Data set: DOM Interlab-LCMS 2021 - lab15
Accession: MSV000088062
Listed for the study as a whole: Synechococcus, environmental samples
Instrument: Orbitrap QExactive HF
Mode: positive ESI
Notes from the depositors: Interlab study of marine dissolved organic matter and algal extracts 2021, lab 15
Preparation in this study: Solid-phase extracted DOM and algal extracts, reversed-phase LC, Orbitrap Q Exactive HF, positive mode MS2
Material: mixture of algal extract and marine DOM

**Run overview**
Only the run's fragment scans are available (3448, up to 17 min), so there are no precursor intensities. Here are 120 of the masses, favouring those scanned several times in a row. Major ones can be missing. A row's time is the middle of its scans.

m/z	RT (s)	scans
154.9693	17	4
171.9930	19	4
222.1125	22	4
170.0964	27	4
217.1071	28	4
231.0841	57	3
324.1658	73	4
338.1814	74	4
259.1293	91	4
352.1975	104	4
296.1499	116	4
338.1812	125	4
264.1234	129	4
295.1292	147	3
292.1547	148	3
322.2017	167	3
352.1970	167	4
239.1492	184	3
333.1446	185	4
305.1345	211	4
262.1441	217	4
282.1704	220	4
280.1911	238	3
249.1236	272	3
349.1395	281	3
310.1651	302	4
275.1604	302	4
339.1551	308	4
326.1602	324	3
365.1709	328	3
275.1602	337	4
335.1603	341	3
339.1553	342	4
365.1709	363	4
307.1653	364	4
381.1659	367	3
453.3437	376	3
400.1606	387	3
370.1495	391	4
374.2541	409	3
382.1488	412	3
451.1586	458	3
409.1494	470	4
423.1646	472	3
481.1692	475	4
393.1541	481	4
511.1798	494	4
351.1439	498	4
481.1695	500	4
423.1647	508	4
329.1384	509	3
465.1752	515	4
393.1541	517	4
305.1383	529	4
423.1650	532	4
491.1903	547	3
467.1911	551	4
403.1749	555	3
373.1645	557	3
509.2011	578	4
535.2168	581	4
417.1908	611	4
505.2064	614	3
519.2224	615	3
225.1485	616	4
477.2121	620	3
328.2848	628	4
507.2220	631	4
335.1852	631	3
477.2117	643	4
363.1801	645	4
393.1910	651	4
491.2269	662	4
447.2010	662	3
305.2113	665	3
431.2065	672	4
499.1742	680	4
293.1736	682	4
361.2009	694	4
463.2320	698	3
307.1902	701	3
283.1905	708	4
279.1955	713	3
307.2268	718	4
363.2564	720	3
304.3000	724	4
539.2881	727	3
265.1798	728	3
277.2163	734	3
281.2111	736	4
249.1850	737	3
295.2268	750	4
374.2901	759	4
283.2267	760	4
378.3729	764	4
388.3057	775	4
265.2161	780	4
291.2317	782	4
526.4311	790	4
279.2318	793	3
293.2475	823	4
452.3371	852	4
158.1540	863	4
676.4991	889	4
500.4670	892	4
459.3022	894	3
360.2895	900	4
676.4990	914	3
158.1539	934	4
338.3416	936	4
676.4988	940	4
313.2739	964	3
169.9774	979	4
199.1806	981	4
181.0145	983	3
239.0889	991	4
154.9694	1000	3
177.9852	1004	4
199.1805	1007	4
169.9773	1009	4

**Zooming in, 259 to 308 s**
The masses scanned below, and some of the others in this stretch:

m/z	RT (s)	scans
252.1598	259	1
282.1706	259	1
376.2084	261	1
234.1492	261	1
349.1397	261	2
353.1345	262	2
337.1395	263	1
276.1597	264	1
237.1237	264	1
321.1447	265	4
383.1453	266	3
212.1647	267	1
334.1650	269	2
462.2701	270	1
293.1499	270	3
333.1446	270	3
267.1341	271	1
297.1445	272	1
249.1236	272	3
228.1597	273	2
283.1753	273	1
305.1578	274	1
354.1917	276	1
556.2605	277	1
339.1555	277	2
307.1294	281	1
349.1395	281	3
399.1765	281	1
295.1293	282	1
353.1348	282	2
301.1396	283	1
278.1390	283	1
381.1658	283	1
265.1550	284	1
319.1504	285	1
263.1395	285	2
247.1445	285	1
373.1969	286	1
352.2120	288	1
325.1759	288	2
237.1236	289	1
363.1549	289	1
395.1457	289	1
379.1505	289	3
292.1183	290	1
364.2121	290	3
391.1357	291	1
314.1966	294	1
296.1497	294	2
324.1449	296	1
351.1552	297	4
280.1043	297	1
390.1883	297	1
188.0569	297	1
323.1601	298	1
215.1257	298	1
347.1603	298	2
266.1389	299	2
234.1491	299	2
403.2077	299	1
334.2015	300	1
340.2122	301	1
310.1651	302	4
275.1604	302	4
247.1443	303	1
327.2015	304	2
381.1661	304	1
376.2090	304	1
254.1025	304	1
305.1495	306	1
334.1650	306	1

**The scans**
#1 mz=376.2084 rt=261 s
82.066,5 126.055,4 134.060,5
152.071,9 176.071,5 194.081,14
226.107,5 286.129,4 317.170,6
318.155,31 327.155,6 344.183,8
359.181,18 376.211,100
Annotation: Best ion formula, uncertain: C16H30N3O7+.
Annotated peaks: 82.066: C5H8N+; 126.055: C6H8NO2+; 134.060: C8H8NO+; 152.071: C8H10NO2+; 176.071: C10H10NO2+; 194.081: C10H12NO3+; 226.107: C11H16NO4+; 286.129: C13H20NO6+ loss of C3H10N2O; 317.170: C14H25N2O6+ loss of C2H5NO; 318.155: C14H24NO7+ loss of C2H6N2; 327.155: C15H23N2O6+; 344.183: C15H26N3O6+ loss of CH4O; 359.181: C16H27N2O7+ loss of NH3; 376.211: C16H30N3O7+ (precursor)

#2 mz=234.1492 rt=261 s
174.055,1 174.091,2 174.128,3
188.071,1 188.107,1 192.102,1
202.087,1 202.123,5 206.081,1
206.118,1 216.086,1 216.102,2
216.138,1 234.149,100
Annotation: Ion formula C14H20NO2+; adduct and structure open.
Annotated peaks: 174.091: C11H12NO+ loss of C3H8O; 174.128: C12H16N+ loss of C2H4O2; 188.107: C12H14NO+ loss of C2H6O; 192.102: C11H14NO2+ loss of C3H6; 202.123: C13H16NO+ loss of CH4O; 206.118: C12H16NO2+ loss of C2H4; 216.138: C14H18NO+ loss of H2O; 234.149: C14H20NO2+ (precursor)

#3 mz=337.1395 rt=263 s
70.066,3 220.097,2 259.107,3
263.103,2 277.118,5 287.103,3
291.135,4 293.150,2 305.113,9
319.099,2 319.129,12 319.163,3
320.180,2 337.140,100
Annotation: Best ion formula, uncertain: C16H21N2O6+.
Annotated peaks: 70.066: C4H8N+; 220.097: C12H14NO3+; 259.107: C14H15N2O3+ loss of C2H6O3; 263.103: C13H15N2O4+ loss of C3H6O2; 277.118: C14H17N2O4+ loss of C2H4O2; 287.103: C15H15N2O4+; 291.135: C15H19N2O4+ loss of CH2O2; 293.150: C15H21N2O4+ loss of CO2; 305.113: C15H17N2O5+ loss of CH4O; 319.129: C16H19N2O5+ loss of H2O; 337.140: C16H21N2O6+ (precursor)

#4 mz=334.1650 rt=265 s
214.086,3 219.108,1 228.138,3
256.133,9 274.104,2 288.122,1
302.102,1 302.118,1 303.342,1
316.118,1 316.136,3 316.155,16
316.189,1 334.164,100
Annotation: Ion formula C18H24NO5+; adduct and structure open.
Annotated peaks: 214.086: C13H12NO2+; 228.138: C15H18NO+; 256.133: C16H18NO2+ loss of C2H6O3; 316.155: C18H22NO4+ loss of H2O; 334.164: C18H24NO5+ (precursor)

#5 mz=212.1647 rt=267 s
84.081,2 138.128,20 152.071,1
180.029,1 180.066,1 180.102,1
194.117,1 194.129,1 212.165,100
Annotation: Ion formula C12H22NO2+; adduct and structure open.
Annotated peaks: 84.081: C5H10N+; 138.128: C9H16N+ loss of C3H6O2; 212.165: C12H22NO2+ (precursor)

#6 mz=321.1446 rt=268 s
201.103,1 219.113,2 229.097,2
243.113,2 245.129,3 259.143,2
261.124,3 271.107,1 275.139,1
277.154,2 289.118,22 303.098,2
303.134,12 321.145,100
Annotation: Ion formula C16H21N2O5+; adduct and structure open.
Annotated peaks: 201.103: C12H13N2O+; 219.113: C12H15N2O2+; 229.097: C13H13N2O2+ loss of C3H8O3; 243.113: C14H15N2O2+ loss of C2H6O3; 245.129: C14H17N2O2+ loss of C2H4O3; 261.124: C14H17N2O3+ loss of C2H4O2; 275.139: C15H19N2O3+ loss of CH2O2; 277.154: C15H21N2O3+ loss of CO2; 289.118: C15H17N2O4+ loss of CH4O; 303.134: C16H19N2O4+ loss of H2O; 321.145: C16H21N2O5+ (precursor)

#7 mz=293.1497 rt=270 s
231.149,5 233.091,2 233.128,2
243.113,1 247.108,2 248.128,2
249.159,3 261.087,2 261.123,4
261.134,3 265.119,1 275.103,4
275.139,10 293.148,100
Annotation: Precursor loses H2O to 275.139, CH4O to 261.123, CO2 to 249.159, C2H6O to 247.108.

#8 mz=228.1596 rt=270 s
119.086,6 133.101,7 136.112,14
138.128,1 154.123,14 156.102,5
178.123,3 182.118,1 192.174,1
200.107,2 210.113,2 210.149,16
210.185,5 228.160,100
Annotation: Likely formula C12H21NO3 ([M+H]+, ion C12H22NO3+).
Annotated peaks: 119.086: C9H11+; 133.101: C10H13+; 136.112: C9H14N+ loss of C3H8O3; 138.128: C9H16N+ loss of C3H6O3; 154.123: C9H16NO+ loss of C3H6O2; 156.102: C8H14NO2+ loss of C4H8O; 178.123: C11H16NO+; 182.118: C10H16NO2+ loss of C2H6O; 210.149: C12H20NO2+ loss of H2O; 228.160: C12H22NO3+ (precursor)

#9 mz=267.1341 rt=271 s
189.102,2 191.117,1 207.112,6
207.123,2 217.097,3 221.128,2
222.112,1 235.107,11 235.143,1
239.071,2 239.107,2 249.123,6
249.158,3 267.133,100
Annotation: Ion formula C13H19N2O4+; adduct and structure open.
Annotated peaks: 189.102: C11H13N2O+ loss of C2H6O3; 191.117: C11H15N2O+ loss of C2H4O3; 207.112: C11H15N2O2+ loss of C2H4O2; 217.097: C12H13N2O2+; 221.128: C12H17N2O2+ loss of CH2O2; 222.112: C12H16NO3+ loss of CH3NO; 235.107: C12H15N2O3+ loss of CH4O; 249.123: C13H17N2O3+ loss of H2O; 267.133: C13H19N2O4+ (precursor)

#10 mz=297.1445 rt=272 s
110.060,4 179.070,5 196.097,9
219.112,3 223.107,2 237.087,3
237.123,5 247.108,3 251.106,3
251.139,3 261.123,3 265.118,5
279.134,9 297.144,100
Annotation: Ion formula C14H21N2O5+; adduct and structure open. Likely class: Carboxylic acids and derivatives.
Annotated peaks: 110.060: C6H8NO+; 179.070: C10H11O3+; 196.097: C10H14NO3+; 219.112: C12H15N2O2+ loss of C2H6O3; 223.107: C11H15N2O3+ loss of C3H6O2; 237.087: C11H13N2O4+ loss of C3H8O; 247.108: C13H15N2O3+; 251.139: C13H19N2O3+ loss of CH2O2; 261.123: C14H17N2O3+ loss of 2 H2O; 265.118: C13H17N2O4+ loss of CH4O; 279.134: C14H19N2O4+ loss of H2O; 297.144: C14H21N2O5+ (precursor)

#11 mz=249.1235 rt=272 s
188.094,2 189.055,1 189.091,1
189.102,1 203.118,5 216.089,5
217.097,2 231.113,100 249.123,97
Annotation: Ion formula C13H17N2O3+; adduct and structure open.
Annotated peaks: 203.118: C12H15N2O+ loss of CH2O2; 231.113: C13H15N2O2+ loss of H2O; 249.123: C13H17N2O3+ (precursor)

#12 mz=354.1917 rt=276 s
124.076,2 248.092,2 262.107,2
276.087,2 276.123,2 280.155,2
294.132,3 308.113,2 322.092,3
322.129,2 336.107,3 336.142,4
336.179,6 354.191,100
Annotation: Small ions: 124.076 C7H10NO+.

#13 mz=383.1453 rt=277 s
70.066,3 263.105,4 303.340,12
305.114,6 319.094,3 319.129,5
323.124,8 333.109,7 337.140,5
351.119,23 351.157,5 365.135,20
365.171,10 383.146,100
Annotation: Likely formula C17H22N2O8 ([M+H]+, ion C17H23N2O8+).
Annotated peaks: 70.066: C4H8N+; 305.114: C15H17N2O5+ loss of C2H6O3; 319.094: C15H15N2O6+; 319.129: C16H19N2O5+ loss of CH2O2 + H2O; 323.124: C15H19N2O6+ loss of C2H4O2; 333.109: C16H17N2O6+; 337.140: C16H21N2O6+ loss of CH2O2; 351.119: C16H19N2O7+ loss of CH4O; 365.135: C17H21N2O7+ loss of H2O; 383.146: C17H23N2O8+ (precursor)

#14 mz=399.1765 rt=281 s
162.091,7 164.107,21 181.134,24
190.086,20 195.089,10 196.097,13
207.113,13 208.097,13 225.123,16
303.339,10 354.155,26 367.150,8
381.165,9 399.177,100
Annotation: Best ion formula, uncertain: C18H27N2O8+.
Annotated peaks: 162.091: C10H12NO+; 164.107: C10H14NO+; 181.134: C10H17N2O+; 190.086: C11H12NO2+; 195.089: C10H13NO3+•; 196.097: C10H14NO3+; 207.113: C11H15N2O2+; 208.097: C11H14NO3+; 225.123: C11H17N2O3+; 354.155: C17H24NO7+ loss of CH3NO; 367.150: C17H23N2O7+ loss of CH4O; 381.165: C18H25N2O7+ loss of H2O; 399.177: C18H27N2O8+ (precursor)

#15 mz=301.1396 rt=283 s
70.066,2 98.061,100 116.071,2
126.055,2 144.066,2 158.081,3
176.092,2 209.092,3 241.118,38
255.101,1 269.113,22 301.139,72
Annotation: Best ion formula, uncertain: C13H21N2O6+.
Annotated peaks: 98.061: C5H8NO+; 241.118: C11H17N2O4+ loss of C2H4O2; 269.113: C12H17N2O5+ loss of CH4O; 301.139: C13H21N2O6+ (precursor)

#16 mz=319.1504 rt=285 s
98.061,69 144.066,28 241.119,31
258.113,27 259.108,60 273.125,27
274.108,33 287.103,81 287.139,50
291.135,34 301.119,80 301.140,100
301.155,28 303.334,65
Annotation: Precursor loses H2O to 301.140. Small ions: 144.066 C6H10NO3+, 98.061 C5H8NO+.

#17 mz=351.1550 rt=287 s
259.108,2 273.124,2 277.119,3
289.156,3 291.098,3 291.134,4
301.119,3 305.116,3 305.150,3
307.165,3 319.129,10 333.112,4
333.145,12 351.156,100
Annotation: Best ion formula, uncertain: C17H23N2O6+.
Annotated peaks: 259.108: C14H15N2O3+ loss of C3H8O3; 273.124: C15H17N2O3+ loss of C2H6O3; 277.119: C14H17N2O4+ loss of C3H6O2; 289.156: C16H21N2O3+ loss of CH2O3; 291.098: C14H15N2O5+ loss of C3H8O; 291.134: C15H19N2O4+ loss of C2H4O2; 301.119: C16H17N2O4+; 305.150: C16H21N2O4+ loss of CH2O2; 307.165: C16H23N2O4+ loss of CO2; 319.129: C16H19N2O5+ loss of CH4O; 333.145: C17H21N2O5+ loss of H2O; 351.156: C17H23N2O6+ (precursor)

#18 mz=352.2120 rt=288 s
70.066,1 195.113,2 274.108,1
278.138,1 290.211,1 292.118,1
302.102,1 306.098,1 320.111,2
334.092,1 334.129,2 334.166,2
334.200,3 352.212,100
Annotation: Small ions: 70.066 C4H8N+.

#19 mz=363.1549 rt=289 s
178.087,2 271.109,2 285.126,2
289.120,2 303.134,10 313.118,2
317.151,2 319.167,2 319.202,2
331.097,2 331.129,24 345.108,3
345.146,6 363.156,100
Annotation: Level 4: C18H23N2O6+.
Annotated peaks: 178.087: C10H12NO2+; 271.109: C15H15N2O3+ loss of C3H8O3; 303.134: C16H19N2O4+ loss of C2H4O2; 313.118: C17H17N2O4+; 317.151: C17H21N2O4+ loss of CH2O2; 319.167: C17H23N2O4+ loss of CO2; 331.129: C17H19N2O5+ loss of CH4O; 345.146: C18H21N2O5+ loss of H2O; 363.156: C18H23N2O6+ (precursor)

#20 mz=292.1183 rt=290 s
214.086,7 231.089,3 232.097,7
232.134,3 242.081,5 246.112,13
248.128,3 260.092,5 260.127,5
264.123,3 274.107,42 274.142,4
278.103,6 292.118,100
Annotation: Ion formula C15H18NO5+; adduct and structure open.
Annotated peaks: 214.086: C13H12NO2+ loss of C2H6O3; 232.097: C13H14NO3+ loss of C2H4O2; 242.081: C14H12NO3+; 246.112: C14H16NO3+ loss of CH2O2; 248.128: C14H18NO3+ loss of CO2; 260.092: C14H14NO4+ loss of CH4O; 264.123: C14H18NO4+ loss of CO; 274.107: C15H16NO4+ loss of H2O; 278.103: C14H16NO5+ loss of CH2; 292.118: C15H18NO5+ (precursor)

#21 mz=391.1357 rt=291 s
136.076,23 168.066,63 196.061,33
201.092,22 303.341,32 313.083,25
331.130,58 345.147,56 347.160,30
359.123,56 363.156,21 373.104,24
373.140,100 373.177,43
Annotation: Small ions: 136.076 C8H10NO+.

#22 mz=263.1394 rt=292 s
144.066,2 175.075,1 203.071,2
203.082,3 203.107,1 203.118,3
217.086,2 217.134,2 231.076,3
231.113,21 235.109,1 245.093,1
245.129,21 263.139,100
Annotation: Ion formula C14H19N2O3+; adduct and structure open.
Annotated peaks: 144.066: C6H10NO3+; 175.075: C11H11O2+ loss of C3H8N2O; 203.071: C12H11O3+ loss of C2H8N2; 203.082: C11H11N2O2+ loss of C3H8O; 203.107: C13H15O2+ loss of CH4N2O; 203.118: C12H15N2O+ loss of C2H4O2; 217.086: C13H13O3+ loss of CH6N2; 217.134: C13H17N2O+ loss of CH2O2; 231.113: C13H15N2O2+ loss of CH4O; 245.129: C14H17N2O2+ loss of H2O; 263.139: C14H19N2O3+ (precursor)

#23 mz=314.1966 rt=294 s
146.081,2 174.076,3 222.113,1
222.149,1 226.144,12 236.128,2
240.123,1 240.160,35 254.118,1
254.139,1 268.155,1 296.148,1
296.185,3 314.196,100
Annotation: Best ion formula, uncertain: C16H28NO5+.
Annotated peaks: 146.081: C6H12NO3+; 174.076: C7H12NO4+; 226.144: C12H20NO3+ loss of C4H8O2; 236.128: C13H18NO3+; 240.160: C13H22NO3+ loss of C3H6O2; 296.185: C16H26NO4+ loss of H2O; 314.196: C16H28NO5+ (precursor)
Possible structures for C16H27NO5 [M+H]+ (probability): diethyl 2-acetamido-2-hept-6-enylpropanedioate, C=CCCCCCC(NC(C)=O)(C(=O)OCC)C(=O)OCC (0.08); diethyl 2-acetamido-2-(cyclohexylmethyl)propanedioate, CCOC(=O)C(CC1CCCCC1)(NC(C)=O)C(=O)OCC (0.07); diethyl 2-acetamido-2-(5-methylhex-4-enyl)propanedioate, CCOC(=O)C(CCCC=C(C)C)(NC(C)=O)C(=O)OCC (0.07); not listed (0.78)

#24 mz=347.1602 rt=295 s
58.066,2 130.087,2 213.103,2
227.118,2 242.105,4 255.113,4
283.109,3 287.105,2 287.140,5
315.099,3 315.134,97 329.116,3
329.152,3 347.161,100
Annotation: Ion formula C18H23N2O5+; adduct and structure open.
Annotated peaks: 255.113: C15H15N2O2+ loss of C3H8O3; 287.140: C16H19N2O3+ loss of C2H4O2; 315.134: C17H19N2O4+ loss of CH4O; 347.161: C18H23N2O5+ (precursor)

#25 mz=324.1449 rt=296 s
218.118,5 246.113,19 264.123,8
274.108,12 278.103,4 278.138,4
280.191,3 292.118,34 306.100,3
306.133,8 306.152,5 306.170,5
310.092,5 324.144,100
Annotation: Likely formula C16H21NO6 ([M+H]+, ion C16H22NO6+).
Annotated peaks: 218.118: C13H16NO2+; 246.113: C14H16NO3+ loss of C2H6O3; 264.123: C14H18NO4+ loss of C2H4O2; 274.108: C15H16NO4+; 278.103: C14H16NO5+ loss of C2H6O; 292.118: C15H18NO5+ loss of CH4O; 306.133: C16H20NO5+ loss of H2O; 324.144: C16H22NO6+ (precursor)

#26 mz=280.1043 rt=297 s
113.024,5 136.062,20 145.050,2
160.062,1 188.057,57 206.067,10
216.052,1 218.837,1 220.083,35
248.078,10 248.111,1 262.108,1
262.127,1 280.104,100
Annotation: Likely formula C11H13N5O4 ([M+H]+, ion C11H14N5O4+). Likely class: Carboxylic acids and derivatives.
Annotated peaks: 113.024: C5H5O3+; 136.062: C5H6N5+; 188.057: C8H6N5O+ loss of C3H8O3; 206.067: C8H8N5O2+ loss of C3H6O2; 220.083: C9H10N5O2+ loss of C2H4O2; 248.078: C10H10N5O3+ loss of CH4O; 280.104: C11H14N5O4+ (precursor)
Possible structures for C11H13N5O4 [M+H]+ (probability): COC(=O)CC(Nc1ncnc2nc[nH]c12)C(=O)OC (in silico) (0.17); not listed (0.83)

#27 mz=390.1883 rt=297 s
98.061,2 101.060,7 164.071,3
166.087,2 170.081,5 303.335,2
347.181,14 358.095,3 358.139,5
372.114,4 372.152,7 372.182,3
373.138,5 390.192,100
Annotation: Small ions: 170.081 C8H12NO3+, 101.060 C5H9O2+, 98.061 C5H8NO+.

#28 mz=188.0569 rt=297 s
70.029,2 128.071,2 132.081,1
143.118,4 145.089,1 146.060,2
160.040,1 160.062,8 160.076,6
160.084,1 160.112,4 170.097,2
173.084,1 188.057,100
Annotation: Best ion formula, uncertain: C8H6N5O+. May be an in-source fragment.

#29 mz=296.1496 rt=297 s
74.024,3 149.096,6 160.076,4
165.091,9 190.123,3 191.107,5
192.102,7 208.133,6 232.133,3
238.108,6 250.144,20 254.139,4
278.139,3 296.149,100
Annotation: Likely formula C15H21NO5 ([M+H]+, ion C15H22NO5+).
Annotated peaks: 74.024: C2H4NO2+; 149.096: C10H13O+; 160.076: C10H10NO+; 165.091: C10H13O2+; 190.123: C12H16NO+; 191.107: C12H15O2+; 192.102: C11H14NO2+; 208.133: C12H18NO2+ loss of C3H4O3; 232.133: C14H18NO2+ loss of CH2O2 + H2O; 238.108: C12H16NO4+ loss of C3H6O; 250.144: C14H20NO3+ loss of CH2O2; 254.139: C13H20NO4+ loss of C2H2O; 278.139: C15H20NO4+ loss of H2O; 296.149: C15H22NO5+ (precursor)

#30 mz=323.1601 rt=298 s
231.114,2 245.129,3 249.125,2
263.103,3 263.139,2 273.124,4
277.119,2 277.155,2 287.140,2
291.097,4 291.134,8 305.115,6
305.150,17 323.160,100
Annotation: Best ion formula, uncertain: C16H23N2O5+.
Annotated peaks: 231.114: C13H15N2O2+ loss of C3H8O3; 245.129: C14H17N2O2+ loss of C2H6O3; 249.125: C13H17N2O3+ loss of C3H6O2; 263.103: C13H15N2O4+ loss of C3H8O; 263.139: C14H19N2O3+ loss of C2H4O2; 273.124: C15H17N2O3+; 277.119: C14H17N2O4+ loss of C2H6O; 277.155: C15H21N2O3+ loss of CH2O2; 287.140: C16H19N2O3+ loss of 2 H2O; 291.134: C15H19N2O4+ loss of CH4O; 305.150: C16H21N2O4+ loss of H2O; 323.160: C16H23N2O5+ (precursor)

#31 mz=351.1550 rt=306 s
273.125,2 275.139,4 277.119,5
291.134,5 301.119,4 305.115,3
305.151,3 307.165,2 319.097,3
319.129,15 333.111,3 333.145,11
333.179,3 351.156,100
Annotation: Ion formula C17H23N2O6+; adduct and structure open.
Annotated peaks: 273.125: C15H17N2O3+ loss of C2H6O3; 275.139: C15H19N2O3+ loss of C2H4O3; 277.119: C14H17N2O4+ loss of C3H6O2; 291.134: C15H19N2O4+ loss of C2H4O2; 301.119: C16H17N2O4+; 305.151: C16H21N2O4+ loss of CH2O2; 307.165: C16H23N2O4+ loss of CO2; 319.129: C16H19N2O5+ loss of CH4O; 333.145: C17H21N2O5+ loss of H2O; 351.156: C17H23N2O6+ (precursor)

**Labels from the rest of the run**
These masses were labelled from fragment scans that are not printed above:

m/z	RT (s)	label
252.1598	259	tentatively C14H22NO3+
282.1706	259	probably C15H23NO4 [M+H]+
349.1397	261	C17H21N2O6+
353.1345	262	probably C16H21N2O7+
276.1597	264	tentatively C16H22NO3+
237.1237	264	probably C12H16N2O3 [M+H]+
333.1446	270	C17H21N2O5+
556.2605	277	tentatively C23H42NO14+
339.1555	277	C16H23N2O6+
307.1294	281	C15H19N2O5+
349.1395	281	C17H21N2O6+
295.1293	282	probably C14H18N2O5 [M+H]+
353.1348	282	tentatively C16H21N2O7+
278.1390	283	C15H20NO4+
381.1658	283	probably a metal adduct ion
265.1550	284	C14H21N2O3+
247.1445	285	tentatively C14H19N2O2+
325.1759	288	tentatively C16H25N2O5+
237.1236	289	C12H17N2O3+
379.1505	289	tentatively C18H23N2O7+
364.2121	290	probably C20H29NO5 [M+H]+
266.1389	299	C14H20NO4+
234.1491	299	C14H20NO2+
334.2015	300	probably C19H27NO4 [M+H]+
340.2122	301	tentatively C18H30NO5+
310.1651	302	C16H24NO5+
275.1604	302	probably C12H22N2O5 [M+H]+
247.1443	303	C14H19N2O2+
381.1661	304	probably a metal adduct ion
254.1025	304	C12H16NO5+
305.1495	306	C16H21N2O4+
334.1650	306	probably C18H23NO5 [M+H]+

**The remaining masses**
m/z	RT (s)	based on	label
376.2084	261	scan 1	tentatively C16H30N3O7+
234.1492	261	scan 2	C14H20NO2+
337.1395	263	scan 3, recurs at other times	tentatively C16H21N2O6+ (perhaps background, or a peak's tail)
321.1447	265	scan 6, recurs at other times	C16H21N2O5+ (perhaps background, or a peak's tail)
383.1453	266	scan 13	probably C17H22N2O8 [M+H]+
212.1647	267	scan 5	C12H22NO2+
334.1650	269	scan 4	C18H24NO5+
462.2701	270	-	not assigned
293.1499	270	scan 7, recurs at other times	not assigned (perhaps background, or a peak's tail)
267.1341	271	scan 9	C13H19N2O4+
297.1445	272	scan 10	C14H21N2O5+
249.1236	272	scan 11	C13H17N2O3+
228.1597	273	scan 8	probably C12H21NO3 [M+H]+
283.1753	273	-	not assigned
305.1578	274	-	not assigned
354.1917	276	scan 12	not assigned
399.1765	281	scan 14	tentatively C18H27N2O8+
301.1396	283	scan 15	tentatively C13H21N2O6+
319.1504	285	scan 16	not assigned
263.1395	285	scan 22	C14H19N2O3+
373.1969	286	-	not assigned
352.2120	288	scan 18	not assigned
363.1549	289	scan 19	C18H23N2O6+
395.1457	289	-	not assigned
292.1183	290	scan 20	C15H18NO5+
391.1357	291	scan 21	not assigned
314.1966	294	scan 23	tentatively C16H28NO5+
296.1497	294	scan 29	probably C15H21NO5 [M+H]+
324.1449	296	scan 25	probably C16H21NO6 [M+H]+
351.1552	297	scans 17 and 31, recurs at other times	tentatively C17H23N2O6+ (perhaps background, or a peak's tail)
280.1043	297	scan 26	probably C11H13N5O4 [M+H]+
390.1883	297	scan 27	not assigned
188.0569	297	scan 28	tentatively C8H6N5O+
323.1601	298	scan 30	tentatively C16H23N2O5+
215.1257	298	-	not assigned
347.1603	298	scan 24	C18H23N2O5+
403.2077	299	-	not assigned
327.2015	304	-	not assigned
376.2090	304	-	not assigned